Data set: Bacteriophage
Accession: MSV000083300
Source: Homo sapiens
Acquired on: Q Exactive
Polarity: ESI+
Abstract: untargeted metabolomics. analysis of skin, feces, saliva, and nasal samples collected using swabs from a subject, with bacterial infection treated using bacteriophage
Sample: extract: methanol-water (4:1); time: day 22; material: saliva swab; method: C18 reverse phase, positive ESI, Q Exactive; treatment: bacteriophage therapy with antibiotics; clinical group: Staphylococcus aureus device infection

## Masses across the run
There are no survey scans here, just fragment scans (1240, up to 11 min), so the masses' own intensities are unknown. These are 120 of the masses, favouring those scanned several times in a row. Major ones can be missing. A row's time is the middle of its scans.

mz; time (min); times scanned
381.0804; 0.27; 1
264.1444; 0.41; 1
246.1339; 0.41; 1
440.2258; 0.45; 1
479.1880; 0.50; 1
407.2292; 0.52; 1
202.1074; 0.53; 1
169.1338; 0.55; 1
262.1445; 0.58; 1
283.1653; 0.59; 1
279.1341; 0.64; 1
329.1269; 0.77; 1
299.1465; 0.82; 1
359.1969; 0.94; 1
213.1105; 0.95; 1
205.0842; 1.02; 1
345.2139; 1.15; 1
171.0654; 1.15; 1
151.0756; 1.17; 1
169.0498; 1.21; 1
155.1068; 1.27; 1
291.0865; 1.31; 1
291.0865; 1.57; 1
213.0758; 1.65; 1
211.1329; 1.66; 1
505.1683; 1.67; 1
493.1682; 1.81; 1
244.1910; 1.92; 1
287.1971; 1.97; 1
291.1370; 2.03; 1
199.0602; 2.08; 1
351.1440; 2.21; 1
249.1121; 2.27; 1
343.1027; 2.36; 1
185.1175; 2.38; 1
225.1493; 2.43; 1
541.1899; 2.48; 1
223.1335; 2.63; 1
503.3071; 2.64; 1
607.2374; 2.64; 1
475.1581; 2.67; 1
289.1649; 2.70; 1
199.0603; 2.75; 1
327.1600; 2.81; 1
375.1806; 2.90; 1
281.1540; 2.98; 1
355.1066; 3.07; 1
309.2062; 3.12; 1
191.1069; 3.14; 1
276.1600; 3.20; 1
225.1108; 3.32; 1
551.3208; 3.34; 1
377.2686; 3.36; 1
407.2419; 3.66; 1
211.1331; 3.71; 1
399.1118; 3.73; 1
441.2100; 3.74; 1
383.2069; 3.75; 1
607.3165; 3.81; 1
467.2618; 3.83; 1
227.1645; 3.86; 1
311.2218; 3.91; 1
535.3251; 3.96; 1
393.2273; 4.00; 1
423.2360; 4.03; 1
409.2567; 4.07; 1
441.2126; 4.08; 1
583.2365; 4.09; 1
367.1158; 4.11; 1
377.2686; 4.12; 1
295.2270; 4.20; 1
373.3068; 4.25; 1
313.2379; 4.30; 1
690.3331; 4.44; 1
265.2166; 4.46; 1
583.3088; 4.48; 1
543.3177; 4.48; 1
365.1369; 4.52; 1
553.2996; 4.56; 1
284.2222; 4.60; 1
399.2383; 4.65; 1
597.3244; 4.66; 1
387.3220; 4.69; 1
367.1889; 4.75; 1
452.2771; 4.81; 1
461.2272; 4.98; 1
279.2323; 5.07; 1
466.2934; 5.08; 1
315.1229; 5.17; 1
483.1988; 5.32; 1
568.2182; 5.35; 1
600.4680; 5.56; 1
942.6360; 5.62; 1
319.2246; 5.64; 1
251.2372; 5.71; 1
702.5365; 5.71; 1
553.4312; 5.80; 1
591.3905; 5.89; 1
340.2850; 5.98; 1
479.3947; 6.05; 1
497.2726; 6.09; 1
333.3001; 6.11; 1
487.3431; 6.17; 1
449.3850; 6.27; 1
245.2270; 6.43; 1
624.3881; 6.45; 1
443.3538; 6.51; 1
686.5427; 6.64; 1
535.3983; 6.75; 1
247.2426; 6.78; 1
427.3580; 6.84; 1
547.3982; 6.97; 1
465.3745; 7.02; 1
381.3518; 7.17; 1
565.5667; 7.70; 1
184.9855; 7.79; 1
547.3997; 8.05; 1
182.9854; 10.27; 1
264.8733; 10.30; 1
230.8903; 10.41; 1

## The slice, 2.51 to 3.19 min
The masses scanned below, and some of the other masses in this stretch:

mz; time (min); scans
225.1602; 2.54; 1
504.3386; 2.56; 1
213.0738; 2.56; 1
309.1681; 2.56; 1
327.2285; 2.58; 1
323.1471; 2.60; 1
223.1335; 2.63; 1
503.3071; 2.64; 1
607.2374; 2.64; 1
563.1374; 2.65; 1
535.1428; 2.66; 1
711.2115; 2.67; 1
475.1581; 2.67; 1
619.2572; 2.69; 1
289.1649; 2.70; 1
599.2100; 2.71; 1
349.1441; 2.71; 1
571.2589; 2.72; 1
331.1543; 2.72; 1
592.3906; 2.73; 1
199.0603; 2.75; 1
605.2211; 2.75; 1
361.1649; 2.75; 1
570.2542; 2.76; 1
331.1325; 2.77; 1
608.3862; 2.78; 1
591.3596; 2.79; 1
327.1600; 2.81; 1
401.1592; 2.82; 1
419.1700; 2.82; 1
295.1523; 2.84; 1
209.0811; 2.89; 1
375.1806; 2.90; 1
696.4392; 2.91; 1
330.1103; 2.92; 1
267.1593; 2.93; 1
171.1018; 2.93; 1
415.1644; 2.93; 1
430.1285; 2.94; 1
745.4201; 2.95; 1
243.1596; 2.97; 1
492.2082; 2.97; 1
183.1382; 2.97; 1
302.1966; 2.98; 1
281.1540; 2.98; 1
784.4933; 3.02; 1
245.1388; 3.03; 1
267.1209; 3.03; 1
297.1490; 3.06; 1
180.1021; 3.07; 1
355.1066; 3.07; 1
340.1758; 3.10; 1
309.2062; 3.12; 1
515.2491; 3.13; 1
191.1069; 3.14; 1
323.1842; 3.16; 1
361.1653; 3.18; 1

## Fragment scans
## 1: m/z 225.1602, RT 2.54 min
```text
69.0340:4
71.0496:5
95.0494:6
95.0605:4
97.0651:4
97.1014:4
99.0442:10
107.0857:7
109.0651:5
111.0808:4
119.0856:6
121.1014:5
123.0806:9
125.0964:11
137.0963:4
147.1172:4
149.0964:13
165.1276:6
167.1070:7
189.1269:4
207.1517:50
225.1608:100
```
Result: C12H21N2O2+; most likely C12H20N2O2 as [M+H]+. No structure assigned.
Assigned peaks:
  225.1608 C12H21N2O2+ precursor
  167.1070 C10H15O2+
  165.1276 C11H17O+
  149.0964 C10H13O+
  147.1172 C11H15+
  137.0963 C9H13O+
  125.0964 C8H13O+
  123.0806 C8H11O+
  121.1014 C9H13+
  119.0856 C9H11+
  111.0808 C7H11O+
  109.0651 C7H9O+
  107.0857 C8H11+
  99.0442 C5H7O2+
  97.1014 C7H13+
  97.0651 C6H9O+
  95.0605 C5H7N2+
  95.0494 C6H7O+
  71.0496 C4H7O+
  69.0340 C4H5O+

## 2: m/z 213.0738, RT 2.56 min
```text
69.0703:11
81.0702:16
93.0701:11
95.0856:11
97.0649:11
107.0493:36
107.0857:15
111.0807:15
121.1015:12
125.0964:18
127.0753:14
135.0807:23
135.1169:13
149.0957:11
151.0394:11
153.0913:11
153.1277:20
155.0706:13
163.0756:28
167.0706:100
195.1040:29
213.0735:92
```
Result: Best ion formula, uncertain: C8H14NaO5+. This spectrum alone may not be enough to confirm it.

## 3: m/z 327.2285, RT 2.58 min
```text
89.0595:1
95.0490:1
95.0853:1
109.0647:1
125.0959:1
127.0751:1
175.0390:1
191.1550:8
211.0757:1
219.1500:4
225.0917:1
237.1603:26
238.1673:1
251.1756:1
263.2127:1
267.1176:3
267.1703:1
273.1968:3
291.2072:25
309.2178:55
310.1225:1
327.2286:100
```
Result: Best ion formula, uncertain: C17H31N2O4+.
Assigned peaks:
  327.2286 C17H31N2O4+ precursor
  309.2178 C17H29N2O3+
  291.2072 C17H27N2O2+
  273.1968 C17H25N2O+
  237.1603 C13H21N2O2+
  191.1550 C12H19N2+

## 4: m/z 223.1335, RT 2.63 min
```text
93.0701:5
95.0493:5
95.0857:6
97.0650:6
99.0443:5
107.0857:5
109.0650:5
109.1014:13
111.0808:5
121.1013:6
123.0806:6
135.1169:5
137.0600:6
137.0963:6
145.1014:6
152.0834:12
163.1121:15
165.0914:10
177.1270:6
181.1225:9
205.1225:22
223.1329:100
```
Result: Level 3: related to the [M+H-H2O]+ ion of 2-(6-hydroxy-6-methyloctyl)-2H-furan-5-one, CCC(C)(O)CCCCCC1C=CC(=O)O1, with +O -H2 (+13.9793 Da). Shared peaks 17, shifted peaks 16. Ion formula C13H19O3+. Treat the relationship as a lead only.
Assigned peaks:
  223.1329 C13H19O3+ precursor
  205.1225 C13H17O2+
  177.1270 C12H17O+
  163.1121 C11H15O+
  145.1014 C11H13+
  137.0963 C9H13O+
  137.0600 C8H9O2+
  135.1169 C10H15+
  123.0806 C8H11O+
  121.1013 C9H13+
  111.0808 C7H11O+
  109.1014 C8H13+
  109.0650 C7H9O+
  107.0857 C8H11+
  99.0443 C5H7O2+
  97.0650 C6H9O+
  95.0857 C7H11+
  95.0493 C6H7O+
  93.0701 C7H9+

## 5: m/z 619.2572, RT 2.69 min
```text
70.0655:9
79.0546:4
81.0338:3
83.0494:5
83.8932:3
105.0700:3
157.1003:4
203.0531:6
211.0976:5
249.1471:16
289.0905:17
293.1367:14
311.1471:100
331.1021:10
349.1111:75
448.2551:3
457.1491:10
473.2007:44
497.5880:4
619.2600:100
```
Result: C26H44NaO15+; most likely C26H44O15 as [M+Na]+. No structure assigned. Class: Fatty Acyls.
Assigned peaks:
  619.2600 C26H44NaO15+ precursor
  473.2007 C20H34NaO11+
  349.1111 C12H22NaO10+
  331.1021 C14H19O9+
  311.1471 C14H24NaO6+
  293.1367 C14H22NaO5+
  289.0905 C10H18NaO8+
  249.1471 C13H22NaO3+
  211.0976 C11H15O4+
  203.0531 C6H12NaO6+
  83.0494 C5H7O+

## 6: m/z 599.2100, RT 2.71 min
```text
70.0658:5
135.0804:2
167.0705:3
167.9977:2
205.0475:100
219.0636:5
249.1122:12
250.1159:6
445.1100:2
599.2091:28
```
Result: C29H36NaO12+; most likely C29H36O12 as [M+Na]+. No structure assigned.
Assigned peaks:
  599.2091 C29H36NaO12+ precursor
  249.1122 C14H17O4+
  219.0636 C10H12NaO4+
  205.0475 C9H10NaO4+

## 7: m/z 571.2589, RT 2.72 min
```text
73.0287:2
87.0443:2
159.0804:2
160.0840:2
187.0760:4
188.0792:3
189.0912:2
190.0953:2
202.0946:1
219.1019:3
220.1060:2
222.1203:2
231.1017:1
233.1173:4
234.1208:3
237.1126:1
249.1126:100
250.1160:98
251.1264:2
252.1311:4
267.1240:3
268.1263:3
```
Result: [M+NH4]+ of C27H36O12; a weak lead is COc1cc(C2Oc3c(OC)cc(CCCO)cc3C2COC2OC(CO)C(O)C(O)C2O)cc(OC)c1O or something close to it. What was isolated is the M+1 isotope of that ion.

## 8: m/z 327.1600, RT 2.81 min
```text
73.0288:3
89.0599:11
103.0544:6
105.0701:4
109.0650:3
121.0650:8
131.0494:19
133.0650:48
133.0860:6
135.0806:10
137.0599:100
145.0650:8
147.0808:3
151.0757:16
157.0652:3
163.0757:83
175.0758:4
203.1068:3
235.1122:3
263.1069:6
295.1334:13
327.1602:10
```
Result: The ion is C20H23O4+.
Assigned peaks:
  327.1602 C20H23O4+ precursor
  295.1334 C19H19O3+
  263.1069 C18H15O2+
  163.0757 C10H11O2+
  151.0757 C9H11O2+
  145.0650 C10H9O+
  137.0599 C8H9O2+
  135.0806 C9H11O+
  133.0650 C9H9O+
  131.0494 C9H7O+
  121.0650 C8H9O+
  103.0544 C8H7+

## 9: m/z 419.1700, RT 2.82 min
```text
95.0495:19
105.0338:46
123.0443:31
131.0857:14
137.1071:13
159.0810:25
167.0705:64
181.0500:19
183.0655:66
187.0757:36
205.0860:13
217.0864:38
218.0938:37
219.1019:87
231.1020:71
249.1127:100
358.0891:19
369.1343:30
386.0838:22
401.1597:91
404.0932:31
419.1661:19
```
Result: The ion is C22H27O8+.
Assigned peaks:
  419.1661 C22H27O8+ precursor
  401.1597 C22H25O7+
  369.1343 C21H21O6+
  249.1127 C14H17O4+
  231.1020 C14H15O3+
  219.1019 C13H15O3+
  218.0938 C13H14O3+•
  217.0864 C13H13O3+
  205.0860 C12H13O3+
  187.0757 C12H11O2+
  183.0655 C9H11O4+
  181.0500 C9H9O4+
  167.0705 C9H11O3+
  159.0810 C11H11O+
  131.0857 C10H11+
  123.0443 C7H7O2+
  105.0338 C7H5O+
  95.0495 C6H7O+

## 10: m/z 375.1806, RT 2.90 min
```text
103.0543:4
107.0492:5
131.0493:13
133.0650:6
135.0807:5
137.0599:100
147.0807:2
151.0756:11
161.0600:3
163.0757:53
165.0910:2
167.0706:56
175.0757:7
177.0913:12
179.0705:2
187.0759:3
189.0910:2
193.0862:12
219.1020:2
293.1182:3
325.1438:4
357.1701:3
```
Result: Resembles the [M+H-H2O]+ spectrum of Secoisolariciresinol (COc1cc(CC(CO)C(CO)Cc2ccc(O)c(OC)c2)ccc1O, m/z 345.1697); the precursor differs by +CH2O. (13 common, 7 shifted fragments) Ion formula C21H27O6+. The link is tentative.
Assigned peaks:
  357.1701 C21H25O5+
  325.1438 C20H21O4+
  293.1182 C19H17O3+
  219.1020 C13H15O3+
  193.0862 C11H13O3+
  189.0910 C12H13O2+
  187.0759 C12H11O2+
  179.0705 C10H11O3+
  177.0913 C11H13O2+
  175.0757 C11H11O2+
  167.0706 C9H11O3+
  165.0910 C10H13O2+
  163.0757 C10H11O2+
  161.0600 C10H9O2+
  151.0756 C9H11O2+
  147.0807 C10H11O+
  137.0599 C8H9O2+
  135.0807 C9H11O+
  133.0650 C9H9O+
  131.0493 C9H7O+
  107.0492 C7H7O+
  103.0543 C8H7+

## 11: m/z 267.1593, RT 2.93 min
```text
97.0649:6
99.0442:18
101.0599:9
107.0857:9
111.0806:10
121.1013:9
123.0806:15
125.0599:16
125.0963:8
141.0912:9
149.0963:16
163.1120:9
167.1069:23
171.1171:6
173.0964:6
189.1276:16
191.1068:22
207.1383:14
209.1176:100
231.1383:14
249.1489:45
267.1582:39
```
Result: The ion is C15H23O4+.
Assigned peaks:
  267.1582 C15H23O4+ precursor
  249.1489 C15H21O3+
  231.1383 C15H19O2+
  209.1176 C12H17O3+
  207.1383 C13H19O2+
  191.1068 C12H15O2+
  189.1276 C13H17O+
  173.0964 C12H13O+
  171.1171 C13H15+
  167.1069 C10H15O2+
  163.1120 C11H15O+
  149.0963 C10H13O+
  141.0912 C8H13O2+
  125.0963 C8H13O+
  125.0599 C7H9O2+
  123.0806 C8H11O+
  121.1013 C9H13+
  111.0806 C7H11O+
  107.0857 C8H11+
  101.0599 C5H9O2+
  99.0442 C5H7O2+
  97.0649 C6H9O+

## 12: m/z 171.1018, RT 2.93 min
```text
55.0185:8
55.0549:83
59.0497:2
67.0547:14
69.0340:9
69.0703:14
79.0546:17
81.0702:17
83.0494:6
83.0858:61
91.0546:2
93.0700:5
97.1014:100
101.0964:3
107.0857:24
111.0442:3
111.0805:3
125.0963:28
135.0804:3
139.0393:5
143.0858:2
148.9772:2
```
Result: The ion is C9H15O3+.
Assigned peaks:
  125.0963 C8H13O+
  107.0857 C8H11+
  97.1014 C7H13+
  93.0700 C7H9+
  83.0858 C6H11+
  83.0494 C5H7O+
  81.0702 C6H9+
  79.0546 C6H7+
  69.0703 C5H9+
  69.0340 C4H5O+
  67.0547 C5H7+
  55.0549 C4H7+
  55.0185 C3H3O+

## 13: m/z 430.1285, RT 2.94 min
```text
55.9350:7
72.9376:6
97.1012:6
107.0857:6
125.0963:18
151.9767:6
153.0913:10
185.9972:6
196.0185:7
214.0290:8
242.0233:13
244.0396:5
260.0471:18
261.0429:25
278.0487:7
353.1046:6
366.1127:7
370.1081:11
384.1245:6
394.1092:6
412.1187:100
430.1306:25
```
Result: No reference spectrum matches. Formula candidates: C17H24N3O8S+, score 0.82. The first would be C17H23N3O8S as [M+H]+. If C17H24N3O8S+: assigned ions: 412.1187 C17H22N3O7S+, 384.1245 C16H22N3O6S+, 370.1081 C15H20N3O6S+, 366.1127 C16H20N3O5S+, 278.0487 C13H12NO4S+, 261.0429 C10H13O6S+, 244.0396 C8H10N3O4S+, 242.0233 C8H8N3O4S+, 196.0185 C7H6N3O2S+, 185.9972 C5H4N3O3S+, 153.0913 C9H13O2+, 125.0963 C8H13O+, 107.0857 C8H11+, 97.1012 C7H13+. Neutral losses: H2O to 412.1187, C2H4O2 to 370.1081.

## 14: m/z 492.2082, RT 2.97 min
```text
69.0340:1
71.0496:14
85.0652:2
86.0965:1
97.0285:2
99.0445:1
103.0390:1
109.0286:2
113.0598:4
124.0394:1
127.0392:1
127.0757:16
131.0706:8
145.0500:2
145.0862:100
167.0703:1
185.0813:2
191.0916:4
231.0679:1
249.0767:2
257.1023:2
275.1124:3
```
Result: C21H34NO12+; most likely C21H30O12 as [M+NH4]+. No structure assigned.
Assigned peaks:
  145.0862 C7H13O3+
  131.0706 C6H11O3+
  127.0757 C7H11O2+
  71.0496 C4H7O+

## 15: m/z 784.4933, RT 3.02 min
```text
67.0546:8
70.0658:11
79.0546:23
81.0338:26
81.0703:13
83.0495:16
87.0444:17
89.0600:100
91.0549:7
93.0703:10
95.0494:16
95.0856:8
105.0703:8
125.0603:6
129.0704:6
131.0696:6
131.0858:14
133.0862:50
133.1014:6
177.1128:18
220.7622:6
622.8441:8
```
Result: [M+NH4]+ of C34H70O18, probably HO-PEG17-OH, OCCOCCOCCOCCOCCOCCOCCOCCOCCOCCOCCOCCOCCOCCOCCOCCOCCO. This scan alone may not settle the call.
Assigned peaks:
  177.1128 C8H17O4+ (piece *CCOCCOCCOCCO)
  133.1014 C10H13+
  133.0862 C6H13O3+ (piece *CCOCCOCCO)
  131.0858 C10H11+
  131.0696 C6H11O3+
  129.0704 C10H9+
  125.0603 C7H9O2+
  105.0703 C8H9+
  95.0856 C7H11+
  95.0494 C6H7O+
  93.0703 C7H9+
  91.0549 C7H7+
  89.0600 C4H9O2+ (piece *CCOCCO)
  87.0444 C4H7O2+
  83.0495 C5H7O+
  81.0703 C6H9+
  81.0338 C5H5O+
  79.0546 C6H7+
  67.0546 C5H7+
Ranked candidates for C34H70O18 [M+NH4]+:
  HO-PEG17-OH, OCCOCCOCCOCCOCCOCCOCCOCCOCCOCCOCCOCCOCCOCCOCCOCCOCCO, p=70%
  not listed, p=30%

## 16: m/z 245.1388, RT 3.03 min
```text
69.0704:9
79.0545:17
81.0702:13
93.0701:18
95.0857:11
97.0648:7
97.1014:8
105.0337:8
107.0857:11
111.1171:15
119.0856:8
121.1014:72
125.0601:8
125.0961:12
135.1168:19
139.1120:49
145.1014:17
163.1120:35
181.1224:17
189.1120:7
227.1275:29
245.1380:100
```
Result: C12H21O5+; most likely C12H20O5 as [M+H]+. No structure assigned.
Assigned peaks:
  245.1380 C12H21O5+ precursor
  227.1275 C12H19O4+
  189.1120 C9H17O4+
  181.1224 C11H17O2+
  163.1120 C11H15O+
  145.1014 C11H13+
  139.1120 C9H15O+
  135.1168 C10H15+
  125.0961 C8H13O+
  125.0601 C7H9O2+
  121.1014 C9H13+
  119.0856 C9H11+
  111.1171 C8H15+
  107.0857 C8H11+
  105.0337 C7H5O+
  97.1014 C7H13+
  97.0648 C6H9O+
  95.0857 C7H11+
  93.0701 C7H9+
  81.0702 C6H9+
  79.0545 C6H7+
  69.0704 C5H9+
Ranked candidates for C12H20O5 [M+H]+:
  Pandangolide 1a, CC1CCCCCC(O)C(=O)C(O)CC(=O)O1, p=9%
  6-[5-(carboxymethyl)oxolan-2-yl]hexanoic acid, O=C(O)CCCCCC1CCC(CC(=O)O)O1, p=5%
  O=C(O)CCCCCCCC1OC(=O)CC1O, p=3%
  not listed, p=83%

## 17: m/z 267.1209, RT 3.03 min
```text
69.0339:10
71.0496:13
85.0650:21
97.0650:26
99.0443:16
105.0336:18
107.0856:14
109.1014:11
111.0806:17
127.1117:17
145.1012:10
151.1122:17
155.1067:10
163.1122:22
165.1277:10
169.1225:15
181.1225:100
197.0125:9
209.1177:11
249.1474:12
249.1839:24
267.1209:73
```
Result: Appears at about the same time as scan 16, and together they fit one molecule, C12H20O5, as [M+H]+ there and [M+Na]+ here. So this ion is probably C12H20NaO5+.
Assigned peaks:
  267.1209 C12H20NaO5+ precursor
  209.1177 C12H17O3+
  181.1225 C11H17O2+
  169.1225 C10H17O2+
  165.1277 C11H17O+
  163.1122 C11H15O+
  155.1067 C9H15O2+
  151.1122 C10H15O+
  145.1012 C11H13+
  127.1117 C8H15O+
  111.0806 C7H11O+
  109.1014 C8H13+
  107.0856 C8H11+
  105.0336 C7H5O+
  99.0443 C5H7O2+
  97.0650 C6H9O+
  85.0650 C5H9O+
  71.0496 C4H7O+
  69.0339 C4H5O+

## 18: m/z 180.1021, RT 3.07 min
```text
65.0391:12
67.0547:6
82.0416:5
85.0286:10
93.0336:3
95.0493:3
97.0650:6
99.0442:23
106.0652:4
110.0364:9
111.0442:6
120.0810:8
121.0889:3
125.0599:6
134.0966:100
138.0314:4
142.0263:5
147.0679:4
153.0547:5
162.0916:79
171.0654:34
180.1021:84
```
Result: C10H14NO2+; most likely C10H13NO2 as [M+H]+. No structure assigned.
Assigned peaks:
  180.1021 C10H14NO2+ precursor
  162.0916 C10H12NO+
  134.0966 C9H12N+
  125.0599 C7H9O2+
  120.0810 C8H10N+
  111.0442 C6H7O2+
  99.0442 C5H7O2+
  97.0650 C6H9O+
  85.0286 C4H5O2+
  67.0547 C5H7+
  65.0391 C5H5+

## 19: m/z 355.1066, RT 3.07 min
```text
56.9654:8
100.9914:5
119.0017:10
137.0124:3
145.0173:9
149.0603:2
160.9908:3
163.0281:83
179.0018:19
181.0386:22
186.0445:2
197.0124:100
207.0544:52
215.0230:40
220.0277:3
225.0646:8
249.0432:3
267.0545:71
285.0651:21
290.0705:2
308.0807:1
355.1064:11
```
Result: Likely metal adduct ion.

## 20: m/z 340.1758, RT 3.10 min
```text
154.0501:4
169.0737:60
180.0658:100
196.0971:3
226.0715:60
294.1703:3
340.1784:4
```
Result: C17H26NO6+; most likely C17H25NO6 as [M+H]+. No structure assigned.
Assigned peaks:
  340.1784 C17H26NO6+ precursor
  226.0715 C10H12NO5+
  180.0658 C9H10NO3+
  169.0737 C8H11NO3+•

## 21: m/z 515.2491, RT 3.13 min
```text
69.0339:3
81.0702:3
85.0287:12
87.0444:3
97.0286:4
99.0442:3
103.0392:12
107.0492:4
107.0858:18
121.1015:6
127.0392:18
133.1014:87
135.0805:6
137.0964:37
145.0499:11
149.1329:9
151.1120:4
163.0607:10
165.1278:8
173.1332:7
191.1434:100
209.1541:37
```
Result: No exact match. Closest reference: Salvionoside B, CC1=CC(=O)CC(C)(C)C1C=CC(C)OC1OC(CO)C(O)C(O)C1OC1OCC(O)(CO)C1O ([M+H]+ 503.2487), shifted by +12.0000 (+C). (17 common, 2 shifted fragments) That gives C25H38O11 ([M+H]+). The scaffold is a hypothesis.
Assigned peaks:
  209.1541 C13H21O2+
  191.1434 C13H19O+
  173.1332 C13H17+
  151.1120 C10H15O+
  149.1329 C11H17+
  137.0964 C9H13O+
  135.0805 C9H11O+
  133.1014 C10H13+
  121.1015 C9H13+
  107.0858 C8H11+
  107.0492 C7H7O+
  81.0702 C6H9+
  69.0339 C4H5O+

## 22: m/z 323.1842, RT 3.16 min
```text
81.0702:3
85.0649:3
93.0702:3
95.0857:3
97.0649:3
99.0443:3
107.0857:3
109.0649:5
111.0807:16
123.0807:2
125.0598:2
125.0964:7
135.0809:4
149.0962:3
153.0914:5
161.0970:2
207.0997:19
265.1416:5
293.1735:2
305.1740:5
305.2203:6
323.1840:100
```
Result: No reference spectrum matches. Formula: undetermined. Neutral losses: H2O to 305.1740, CH2O to 293.1735. Low-mass fragments fit 153.0914 C9H13O2+, 149.0962 C10H13O+, 135.0809 C9H11O+, 125.0964 C8H13O+, 125.0598 C7H9O2+, 123.0807 C8H11O+, 111.0807 C7H11O+, 109.0649 C7H9O+, 107.0857 C8H11+, 99.0443 C5H7O2+, 97.0649 C6H9O+, 95.0857 C7H11+, 93.0702 C7H9+, 85.0649 C5H9O+, 81.0702 C6H9+.

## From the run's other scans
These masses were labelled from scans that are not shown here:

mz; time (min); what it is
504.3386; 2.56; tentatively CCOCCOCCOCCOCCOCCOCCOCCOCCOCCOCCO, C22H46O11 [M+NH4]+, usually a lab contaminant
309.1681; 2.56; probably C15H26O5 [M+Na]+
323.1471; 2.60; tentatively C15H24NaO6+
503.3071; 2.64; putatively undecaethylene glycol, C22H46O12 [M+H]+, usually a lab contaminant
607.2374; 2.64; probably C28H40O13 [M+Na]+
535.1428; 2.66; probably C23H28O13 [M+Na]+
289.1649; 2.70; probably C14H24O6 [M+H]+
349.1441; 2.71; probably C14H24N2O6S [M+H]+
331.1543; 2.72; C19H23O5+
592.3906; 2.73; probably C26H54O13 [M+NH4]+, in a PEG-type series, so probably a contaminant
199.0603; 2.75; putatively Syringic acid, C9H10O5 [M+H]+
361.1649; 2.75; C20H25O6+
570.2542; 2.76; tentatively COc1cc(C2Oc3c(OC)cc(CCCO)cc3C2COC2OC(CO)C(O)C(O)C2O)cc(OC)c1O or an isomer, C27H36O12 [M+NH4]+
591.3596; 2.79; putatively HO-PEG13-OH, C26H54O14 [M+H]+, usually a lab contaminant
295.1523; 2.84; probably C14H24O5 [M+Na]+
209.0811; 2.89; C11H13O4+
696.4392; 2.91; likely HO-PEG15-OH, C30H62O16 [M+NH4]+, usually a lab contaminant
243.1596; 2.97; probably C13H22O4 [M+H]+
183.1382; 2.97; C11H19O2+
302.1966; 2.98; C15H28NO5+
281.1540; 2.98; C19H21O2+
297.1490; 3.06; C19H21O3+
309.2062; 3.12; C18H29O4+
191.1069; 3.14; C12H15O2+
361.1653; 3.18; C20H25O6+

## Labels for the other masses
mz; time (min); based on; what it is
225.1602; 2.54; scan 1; probably C12H20N2O2 [M+H]+
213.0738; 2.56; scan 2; tentatively C8H14NaO5+
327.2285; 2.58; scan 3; tentatively C17H31N2O4+
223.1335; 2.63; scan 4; C13H19O3+
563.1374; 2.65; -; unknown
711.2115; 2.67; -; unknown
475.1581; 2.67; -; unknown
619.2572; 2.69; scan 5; probably C26H44O15 [M+Na]+
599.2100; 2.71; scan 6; probably C29H36O12 [M+Na]+
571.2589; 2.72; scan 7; perhaps an isotope peak of C27H40NO12+
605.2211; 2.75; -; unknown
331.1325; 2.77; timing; probably [M+H-H2O]+ of the molecule that gives 349.1441 (C14H24N2O6S)
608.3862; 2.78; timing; probably [M+NH4]+ of the molecule that gives 591.3596 (putatively HO-PEG13-OH), usually a lab contaminant
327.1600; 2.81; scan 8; C20H23O4+
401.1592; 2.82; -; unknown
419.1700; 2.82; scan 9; C22H27O8+
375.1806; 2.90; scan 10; C21H27O6+
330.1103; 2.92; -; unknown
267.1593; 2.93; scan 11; C15H23O4+
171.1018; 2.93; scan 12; C9H15O3+
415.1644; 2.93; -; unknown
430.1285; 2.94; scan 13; unknown
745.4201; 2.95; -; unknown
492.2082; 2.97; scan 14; probably C21H30O12 [M+NH4]+
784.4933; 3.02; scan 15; likely HO-PEG17-OH, C34H70O18 [M+NH4]+, usually a lab contaminant
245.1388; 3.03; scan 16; probably C12H20O5 [M+H]+
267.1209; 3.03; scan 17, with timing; probably [M+Na]+ of the molecule that gives 245.1388 (C12H20O5)
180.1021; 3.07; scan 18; probably C10H13NO2 [M+H]+
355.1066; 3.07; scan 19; probably a metal adduct ion
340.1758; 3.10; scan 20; probably C17H25NO6 [M+H]+
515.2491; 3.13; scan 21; probably C25H38O11 [M+H]+
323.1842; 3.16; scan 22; unknown

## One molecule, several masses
- At 2.71 min, 2 masses probably come from one molecule, C14H24N2O6S: 349.1441 [M+H]+ and 331.1325 [M+H-H2O]+.
- At 2.79 min, 2 masses probably come from one molecule, putatively HO-PEG13-OH (C26H54O14), usually a lab contaminant: 591.3596 [M+H]+ and 608.3862 [M+NH4]+.
- At 3.03 min, 2 masses probably come from one molecule, C12H20O5: 245.1388 [M+H]+ and 267.1209 [M+Na]+.